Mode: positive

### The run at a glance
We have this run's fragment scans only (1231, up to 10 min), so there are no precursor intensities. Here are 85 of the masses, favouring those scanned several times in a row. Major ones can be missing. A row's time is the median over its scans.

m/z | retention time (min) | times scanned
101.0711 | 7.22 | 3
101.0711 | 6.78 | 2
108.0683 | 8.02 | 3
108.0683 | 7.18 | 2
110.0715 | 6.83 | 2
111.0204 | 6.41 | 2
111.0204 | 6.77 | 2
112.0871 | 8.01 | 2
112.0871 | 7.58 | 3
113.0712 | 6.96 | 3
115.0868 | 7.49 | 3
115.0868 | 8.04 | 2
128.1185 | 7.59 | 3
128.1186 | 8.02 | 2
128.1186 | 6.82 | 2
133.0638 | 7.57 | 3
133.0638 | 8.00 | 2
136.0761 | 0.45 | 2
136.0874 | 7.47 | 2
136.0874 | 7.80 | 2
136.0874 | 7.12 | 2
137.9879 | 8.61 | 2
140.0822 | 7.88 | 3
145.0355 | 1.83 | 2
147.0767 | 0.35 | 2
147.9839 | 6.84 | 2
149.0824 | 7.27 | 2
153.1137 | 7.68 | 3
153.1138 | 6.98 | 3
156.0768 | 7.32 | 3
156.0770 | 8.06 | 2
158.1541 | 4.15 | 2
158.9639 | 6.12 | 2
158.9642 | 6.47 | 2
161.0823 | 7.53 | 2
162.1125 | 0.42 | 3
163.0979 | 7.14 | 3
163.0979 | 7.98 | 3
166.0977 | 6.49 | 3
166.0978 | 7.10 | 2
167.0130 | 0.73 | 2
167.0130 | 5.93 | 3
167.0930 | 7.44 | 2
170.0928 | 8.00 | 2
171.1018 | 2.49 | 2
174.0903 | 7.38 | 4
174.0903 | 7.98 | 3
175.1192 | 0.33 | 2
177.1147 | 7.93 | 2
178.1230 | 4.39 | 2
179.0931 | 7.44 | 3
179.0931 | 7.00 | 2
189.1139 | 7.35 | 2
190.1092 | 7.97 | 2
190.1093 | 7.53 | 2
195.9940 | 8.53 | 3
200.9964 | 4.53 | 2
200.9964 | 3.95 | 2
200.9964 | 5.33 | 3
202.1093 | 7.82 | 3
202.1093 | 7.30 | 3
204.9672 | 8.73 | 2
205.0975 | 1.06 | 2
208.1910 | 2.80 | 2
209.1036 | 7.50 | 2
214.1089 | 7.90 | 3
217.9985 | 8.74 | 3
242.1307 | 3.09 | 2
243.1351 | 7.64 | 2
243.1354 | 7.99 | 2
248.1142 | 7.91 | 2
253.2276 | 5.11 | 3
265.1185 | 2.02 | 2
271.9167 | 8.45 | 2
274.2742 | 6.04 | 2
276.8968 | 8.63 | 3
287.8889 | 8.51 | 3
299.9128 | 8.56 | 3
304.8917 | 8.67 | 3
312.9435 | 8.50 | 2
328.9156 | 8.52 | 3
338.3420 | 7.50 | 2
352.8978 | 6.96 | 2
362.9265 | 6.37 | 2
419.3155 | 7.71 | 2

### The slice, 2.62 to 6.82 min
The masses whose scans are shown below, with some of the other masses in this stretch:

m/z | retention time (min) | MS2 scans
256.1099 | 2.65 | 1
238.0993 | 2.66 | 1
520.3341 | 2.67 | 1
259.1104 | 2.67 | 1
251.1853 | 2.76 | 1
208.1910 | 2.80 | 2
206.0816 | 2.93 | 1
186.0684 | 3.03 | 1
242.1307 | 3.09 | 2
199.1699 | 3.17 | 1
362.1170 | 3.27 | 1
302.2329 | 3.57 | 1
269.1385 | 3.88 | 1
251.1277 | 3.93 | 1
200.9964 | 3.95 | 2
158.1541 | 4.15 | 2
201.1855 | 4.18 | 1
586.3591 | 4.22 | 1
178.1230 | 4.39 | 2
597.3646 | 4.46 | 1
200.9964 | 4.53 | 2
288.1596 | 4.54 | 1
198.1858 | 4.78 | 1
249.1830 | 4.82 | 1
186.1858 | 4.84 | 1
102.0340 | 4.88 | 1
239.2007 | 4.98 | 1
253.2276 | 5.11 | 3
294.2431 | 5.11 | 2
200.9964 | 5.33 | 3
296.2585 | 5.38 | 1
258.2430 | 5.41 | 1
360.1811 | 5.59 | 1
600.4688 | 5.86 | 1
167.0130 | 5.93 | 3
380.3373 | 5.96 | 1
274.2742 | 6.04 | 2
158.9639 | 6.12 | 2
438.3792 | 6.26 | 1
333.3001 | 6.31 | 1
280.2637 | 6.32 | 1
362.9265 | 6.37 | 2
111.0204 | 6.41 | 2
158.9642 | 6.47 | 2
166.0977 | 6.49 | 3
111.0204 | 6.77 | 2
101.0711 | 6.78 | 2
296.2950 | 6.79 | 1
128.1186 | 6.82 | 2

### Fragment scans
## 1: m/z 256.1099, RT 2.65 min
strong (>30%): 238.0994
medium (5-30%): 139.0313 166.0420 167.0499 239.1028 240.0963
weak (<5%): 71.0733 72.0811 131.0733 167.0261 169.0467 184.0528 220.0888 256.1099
Putatively Radafaxine (C13H18ClNO2, [M+H]+): CC1NC(C)(C)COC1(O)c1cccc(Cl)c1 The spectrum does not separate it from hydroxybupropion (CC(NC(C)(C)CO)C(=O)c1cccc(Cl)c1).
Annotated peaks: 256.1099 C13H19ClNO2+ (precursor); 238.0994 C13H17ClNO+ (loss of H2O); 220.0888 C13H15ClN+ (loss of 2 H2O); 184.0528 C9H11ClNO+ (loss of C4H8O); 167.0261 C9H8ClO+ (loss of C4H11NO); 166.0420 C9H9ClN+ (loss of C4H10O2); 139.0313 C8H8Cl+; 72.0811 C4H10N+

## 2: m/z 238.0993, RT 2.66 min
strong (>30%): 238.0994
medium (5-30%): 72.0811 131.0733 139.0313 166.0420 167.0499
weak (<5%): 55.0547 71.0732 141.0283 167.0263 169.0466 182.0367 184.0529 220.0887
Elutes with scan 1, and the two masses fit one molecule, C13H18ClNO2, as [M+H]+ there and [M+H-H2O]+ here. So this ion is probably C13H17ClNO+.
Annotated peaks: 238.0994 C13H17ClNO+ (precursor); 220.0887 C13H15ClN+ (loss of H2O); 184.0529 C9H11ClNO+ (loss of C4H6); 182.0367 C9H9ClNO+ (loss of C4H8); 167.0499 C9H10ClN+•; 167.0263 C9H8ClO+ (loss of C4H9N); 166.0420 C9H9ClN+ (loss of C4H8O); 139.0313 C8H8Cl+ (loss of C5H9NO); 131.0733 C9H9N+•; 72.0811 C4H10N+; 55.0547 C4H7+

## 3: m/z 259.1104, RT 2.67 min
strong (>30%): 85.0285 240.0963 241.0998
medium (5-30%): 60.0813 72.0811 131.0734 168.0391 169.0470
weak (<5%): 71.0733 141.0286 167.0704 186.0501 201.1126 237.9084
By mass alone: 85.0285 C4H5O2+, 72.0811 C4H10N+, 60.0813 C3H10N+. No confident formula. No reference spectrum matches.

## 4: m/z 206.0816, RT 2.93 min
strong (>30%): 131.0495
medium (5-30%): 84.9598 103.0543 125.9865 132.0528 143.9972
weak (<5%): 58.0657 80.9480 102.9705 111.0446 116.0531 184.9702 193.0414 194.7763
Ion formula C11H12NO3+; adduct and structure open. (p = 0.97).
Annotated peaks: 131.0495 C9H7O+ (loss of C2H5NO2); 103.0543 C8H7+

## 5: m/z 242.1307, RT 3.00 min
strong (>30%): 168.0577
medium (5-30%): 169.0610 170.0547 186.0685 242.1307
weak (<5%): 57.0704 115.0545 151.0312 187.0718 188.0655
C13H20ClNO, seen as [M+H]+; assigned to threo-Dihydrobupropion, CC(NC(C)(C)C)C(O)c1cccc(Cl)c1. (p = 0.96).
Possible structures for C13H20ClNO [M+H]+ (probability): 0.96 threo-Dihydrobupropion, CC(NC(C)(C)C)C(O)c1cccc(Cl)c1; 0.04 not listed
Annotated peaks: 242.1307 C13H21ClNO+ (precursor); 186.0685 C9H13ClNO+ from *NC(C)C(O)c1cccc(Cl)c1; 168.0577 C9H11ClN+ (loss of C4H10O); 57.0704 C4H9+ from *C(C)(C)C

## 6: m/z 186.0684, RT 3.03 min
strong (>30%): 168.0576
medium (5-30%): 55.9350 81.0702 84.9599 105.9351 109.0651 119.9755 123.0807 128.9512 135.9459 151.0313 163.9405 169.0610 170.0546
Ion formula C9H13ClNO+; adduct and structure open. (p = 0.93). Likely class: Benzene and substituted derivatives. Possibly formed in the source.
Annotated peaks: 168.0576 C9H11ClN+ (loss of H2O); 151.0313 C9H8Cl+ (loss of H2O + NH3); 123.0807 C8H11O+ (loss of CH2ClN); 109.0651 C7H9O+ (loss of C2H4ClN); 81.0702 C6H9+

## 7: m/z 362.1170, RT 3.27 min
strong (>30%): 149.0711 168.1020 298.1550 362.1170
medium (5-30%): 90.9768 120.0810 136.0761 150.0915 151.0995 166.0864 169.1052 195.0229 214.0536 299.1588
Level 3: C17H19N3O4S | [M+H]+ | Omeprazole sulfone or isomer | COc1ccc2[nH]c(S(=O)(=O)Cc3ncc(C)c(OC)c3C)nc2c1.
Annotated peaks: 362.1170 C17H20N3O4S+ (precursor); 298.1550 C17H20N3O2+ (loss of O2S); 214.0536 C9H12NO3S+; 168.1020 C9H14NO2+; 166.0864 C9H12NO2+; 151.0995 C9H13NO+•; 150.0915 C9H12NO+; 149.0711 C8H9N2O+; 136.0761 C8H10NO+; 120.0810 C8H10N+

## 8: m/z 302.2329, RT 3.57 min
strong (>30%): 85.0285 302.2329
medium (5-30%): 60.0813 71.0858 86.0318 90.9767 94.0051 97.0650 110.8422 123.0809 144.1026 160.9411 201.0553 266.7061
Probably CAR 9:0, C16H31NO4, as [M+H]+. (p = 0.71).
Annotated peaks: 302.2329 C16H32NO4+ (precursor); 144.1026 C7H14NO2+; 123.0809 C8H11O+; 97.0650 C6H9O+; 85.0285 C4H5O2+; 71.0858 C5H11+; 60.0813 C3H10N+

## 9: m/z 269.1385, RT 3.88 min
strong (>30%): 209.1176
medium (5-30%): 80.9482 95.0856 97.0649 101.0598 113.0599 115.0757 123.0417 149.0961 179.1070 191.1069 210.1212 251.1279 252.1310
Ion formula C14H21O5+; adduct and structure open. (p = 0.99).
Annotated peaks: 251.1279 C14H19O4+ (loss of H2O); 209.1176 C12H17O3+ (loss of C2H4O2); 191.1069 C12H15O2+ (loss of C2H6O3); 179.1070 C11H15O2+ (loss of C3H6O3); 149.0961 C10H13O+; 115.0757 C6H11O2+; 113.0599 C6H9O2+; 101.0598 C5H9O2+; 97.0649 C6H9O+; 95.0856 C7H11+

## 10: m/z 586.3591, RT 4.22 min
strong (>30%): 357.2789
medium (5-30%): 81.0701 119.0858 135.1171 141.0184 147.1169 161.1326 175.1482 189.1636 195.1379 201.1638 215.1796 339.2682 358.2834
Likely formula C30H48O10 ([M+NH4]+, ion C30H52NO10+). (p = 0.96).
Possible structures for C30H48O10 [M+NH4]+ (probability): 0.14 CC(CCC(=O)O)C1CCC2C3C(O)CC4CC(OC5OC(C(=O)O)C(O)C(O)C5O)CCC4(C)C3CCC12C; 0.11 chenodeoxycholoyl-24-O-(beta-glucuronate), CC(CCC(=O)OC1OC(C(=O)O)C(O)C(O)C1O)C1CCC2C3C(O)CC4CC(O)CCC4(C)C3CCC12C; 0.06 hyodeoxycholate 6-O-(beta-glucuronate), CC(CCC(=O)O)C1CCC2C3CC(OC4OC(C(=O)O)C(O)C(O)C4O)C4CC(O)CCC4(C)C3CCC12C; 0.05 deoxycholic acid 3-glucuronide, CC(CCC(=O)O)C1CCC2C3CCC4CC(OC5OC(C(=O)O)C(O)C(O)C5O)CCC4(C)C3CC(O)C12C; 0.64 not listed
Annotated peaks: 357.2789 C24H37O2+; 215.1796 C16H23+; 201.1638 C15H21+; 195.1379 C12H19O2+; 189.1636 C14H21+; 175.1482 C13H19+; 161.1326 C12H17+; 147.1169 C11H15+; 141.0184 C6H5O4+; 135.1171 C10H15+; 119.0858 C9H11+; 81.0701 C6H9+

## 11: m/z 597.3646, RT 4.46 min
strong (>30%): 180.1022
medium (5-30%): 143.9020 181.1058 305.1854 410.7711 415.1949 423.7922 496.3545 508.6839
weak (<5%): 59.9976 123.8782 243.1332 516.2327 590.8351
Tentatively Stercobilinogen, CCC1C(=O)NC(Cc2[nH]c(Cc3[nH]c(CC4NC(=O)C(C)C4CC)c(C)c3CCC(=O)O)c(CCC(=O)O)c2C)C1C (C33H48N4O6, [M+H]+). (p = 0.64).
Possible structures for C33H48N4O6 [M+H]+ (probability): 0.64 Stercobilinogen, CCC1C(=O)NC(Cc2[nH]c(Cc3[nH]c(CC4NC(=O)C(C)C4CC)c(C)c3CCC(=O)O)c(CCC(=O)O)c2C)C1C; 0.36 not listed
Annotated peaks: 496.3545 C30H46N3O3+; 305.1854 C17H25N2O3+; 180.1022 C10H14NO2+

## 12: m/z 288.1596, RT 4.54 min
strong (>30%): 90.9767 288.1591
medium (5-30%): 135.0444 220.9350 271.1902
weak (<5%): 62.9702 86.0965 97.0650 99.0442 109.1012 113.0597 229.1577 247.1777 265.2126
Ion formula C17H22NO3+; adduct and structure open. Much of the strong signal is not assigned to this ion.

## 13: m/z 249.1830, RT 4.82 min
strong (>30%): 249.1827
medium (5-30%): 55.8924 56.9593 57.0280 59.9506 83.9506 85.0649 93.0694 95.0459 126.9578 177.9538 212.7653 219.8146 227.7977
Ion formula C14H26NaO2+; adduct and structure open. This ion alone may not settle the call.

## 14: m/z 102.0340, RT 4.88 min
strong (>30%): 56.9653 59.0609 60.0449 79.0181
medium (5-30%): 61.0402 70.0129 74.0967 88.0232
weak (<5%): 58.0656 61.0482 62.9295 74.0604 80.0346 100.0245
No confident formula. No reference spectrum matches.

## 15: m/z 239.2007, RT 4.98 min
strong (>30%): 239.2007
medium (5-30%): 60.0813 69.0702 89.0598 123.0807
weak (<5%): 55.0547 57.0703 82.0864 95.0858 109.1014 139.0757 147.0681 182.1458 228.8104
Ion formula C15H27O2+; adduct and structure open. (p = 0.99).
Possible structures for C15H26O2 [M+H]+ (probability): 0.22 Geranyl 3-methylbutanoate, CC(C)=CCCC(C)=CCOC(=O)CC(C)C; 0.19 [(2E)-3,7-dimethylocta-2,6-dienyl] 2-methylbutanoate, CCC(C)C(=O)OCC=C(C)CCC=C(C)C; 0.13 [(2E)-3,7-dimethylocta-2,6-dienyl] pentanoate, CCCCC(=O)OCC=C(C)CCC=C(C)C; 0.46 not listed
Annotated peaks: 239.2007 C15H27O2+ (precursor); 139.0757 C8H11O2+; 123.0807 C8H11O+; 109.1014 C8H13+; 95.0858 C7H11+; 69.0702 C5H9+; 57.0703 C4H9+; 55.0547 C4H7+

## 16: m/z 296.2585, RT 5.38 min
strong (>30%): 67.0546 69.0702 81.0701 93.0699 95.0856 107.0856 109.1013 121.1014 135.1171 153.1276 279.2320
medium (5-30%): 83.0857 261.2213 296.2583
Ion formula C18H34NO2+; adduct and structure open. (p = 1.00).
Annotated peaks: 296.2583 C18H34NO2+ (precursor); 279.2320 C18H31O2+ (loss of NH3); 261.2213 C18H29O+ (loss of H2O + NH3); 153.1276 C10H17O+; 135.1171 C10H15+; 121.1014 C9H13+; 109.1013 C8H13+; 107.0856 C8H11+; 95.0856 C7H11+; 93.0699 C7H9+; 83.0857 C6H11+; 81.0701 C6H9+; 69.0702 C5H9+; 67.0546 C5H7+

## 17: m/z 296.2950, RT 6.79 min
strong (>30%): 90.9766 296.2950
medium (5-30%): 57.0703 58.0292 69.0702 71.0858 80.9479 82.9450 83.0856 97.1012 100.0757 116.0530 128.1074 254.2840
Ion formula C19H38NO+; adduct and structure open. A better scan would help confirm this. (p = 0.95).
Annotated peaks: 296.2950 C19H38NO+ (precursor); 254.2840 C17H36N+ (loss of C2H2O); 128.1074 C7H14NO+; 100.0757 C5H10NO+; 97.1012 C7H13+; 83.0856 C6H11+; 71.0858 C5H11+; 69.0702 C5H9+; 58.0292 C2H4NO+; 57.0703 C4H9+

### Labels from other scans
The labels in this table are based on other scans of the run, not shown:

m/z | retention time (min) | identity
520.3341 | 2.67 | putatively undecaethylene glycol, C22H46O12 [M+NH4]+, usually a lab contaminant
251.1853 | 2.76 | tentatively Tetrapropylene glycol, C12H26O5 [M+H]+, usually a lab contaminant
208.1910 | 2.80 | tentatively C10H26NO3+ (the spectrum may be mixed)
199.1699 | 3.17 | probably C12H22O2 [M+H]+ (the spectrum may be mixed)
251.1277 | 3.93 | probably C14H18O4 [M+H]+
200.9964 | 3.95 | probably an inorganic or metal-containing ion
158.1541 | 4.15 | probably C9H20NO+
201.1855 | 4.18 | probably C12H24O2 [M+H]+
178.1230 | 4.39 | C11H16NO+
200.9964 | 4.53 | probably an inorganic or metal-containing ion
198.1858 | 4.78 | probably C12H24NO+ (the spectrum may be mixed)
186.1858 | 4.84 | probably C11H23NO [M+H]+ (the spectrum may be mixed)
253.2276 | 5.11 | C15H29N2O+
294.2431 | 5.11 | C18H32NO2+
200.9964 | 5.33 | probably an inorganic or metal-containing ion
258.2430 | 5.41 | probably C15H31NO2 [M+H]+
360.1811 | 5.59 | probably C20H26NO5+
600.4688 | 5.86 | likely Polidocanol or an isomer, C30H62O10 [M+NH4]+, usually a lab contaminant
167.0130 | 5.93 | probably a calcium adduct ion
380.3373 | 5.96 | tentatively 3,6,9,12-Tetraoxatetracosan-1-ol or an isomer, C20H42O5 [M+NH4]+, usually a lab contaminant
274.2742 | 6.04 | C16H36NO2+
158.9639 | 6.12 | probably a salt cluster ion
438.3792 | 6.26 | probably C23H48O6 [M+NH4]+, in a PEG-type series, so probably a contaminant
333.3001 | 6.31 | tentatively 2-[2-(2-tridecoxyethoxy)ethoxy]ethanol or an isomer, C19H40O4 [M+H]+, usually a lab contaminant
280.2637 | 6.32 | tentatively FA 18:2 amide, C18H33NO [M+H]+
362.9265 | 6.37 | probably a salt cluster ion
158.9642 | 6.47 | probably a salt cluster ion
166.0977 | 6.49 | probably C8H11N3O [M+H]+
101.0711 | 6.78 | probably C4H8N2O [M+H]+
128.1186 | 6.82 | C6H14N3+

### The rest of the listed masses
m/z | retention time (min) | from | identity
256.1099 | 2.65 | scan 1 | putatively Radafaxine or an isomer, C13H18ClNO2 [M+H]+
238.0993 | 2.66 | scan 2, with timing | probably [M+H-H2O]+ of the molecule that gives 256.1099 (putatively Radafaxine or an isomer)
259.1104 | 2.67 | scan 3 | unknown
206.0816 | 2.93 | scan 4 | C11H12NO3+
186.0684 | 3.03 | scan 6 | C9H13ClNO+
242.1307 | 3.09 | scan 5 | threo-Dihydrobupropion, C13H20ClNO [M+H]+
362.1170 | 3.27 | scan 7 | tentatively Omeprazole sulfone or an isomer, C17H19N3O4S [M+H]+
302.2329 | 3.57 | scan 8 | likely CAR 9:0, C16H31NO4 [M+H]+
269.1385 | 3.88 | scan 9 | C14H21O5+
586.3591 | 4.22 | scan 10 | probably C30H48O10 [M+NH4]+
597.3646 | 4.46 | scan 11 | tentatively Stercobilinogen, C33H48N4O6 [M+H]+
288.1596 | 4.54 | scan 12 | probably C17H22NO3+ (the spectrum may be mixed)
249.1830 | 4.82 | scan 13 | probably C14H26NaO2+
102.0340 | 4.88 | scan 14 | unknown
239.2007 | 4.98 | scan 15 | C15H27O2+
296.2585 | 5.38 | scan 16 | C18H34NO2+
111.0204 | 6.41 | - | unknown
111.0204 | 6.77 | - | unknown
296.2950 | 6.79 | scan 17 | probably C19H38NO+

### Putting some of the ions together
- At 2.65 min, 2 masses probably come from one molecule, putatively Radafaxine or an isomer (C13H18ClNO2): 256.1099 [M+H]+ and 238.0993 [M+H-H2O]+.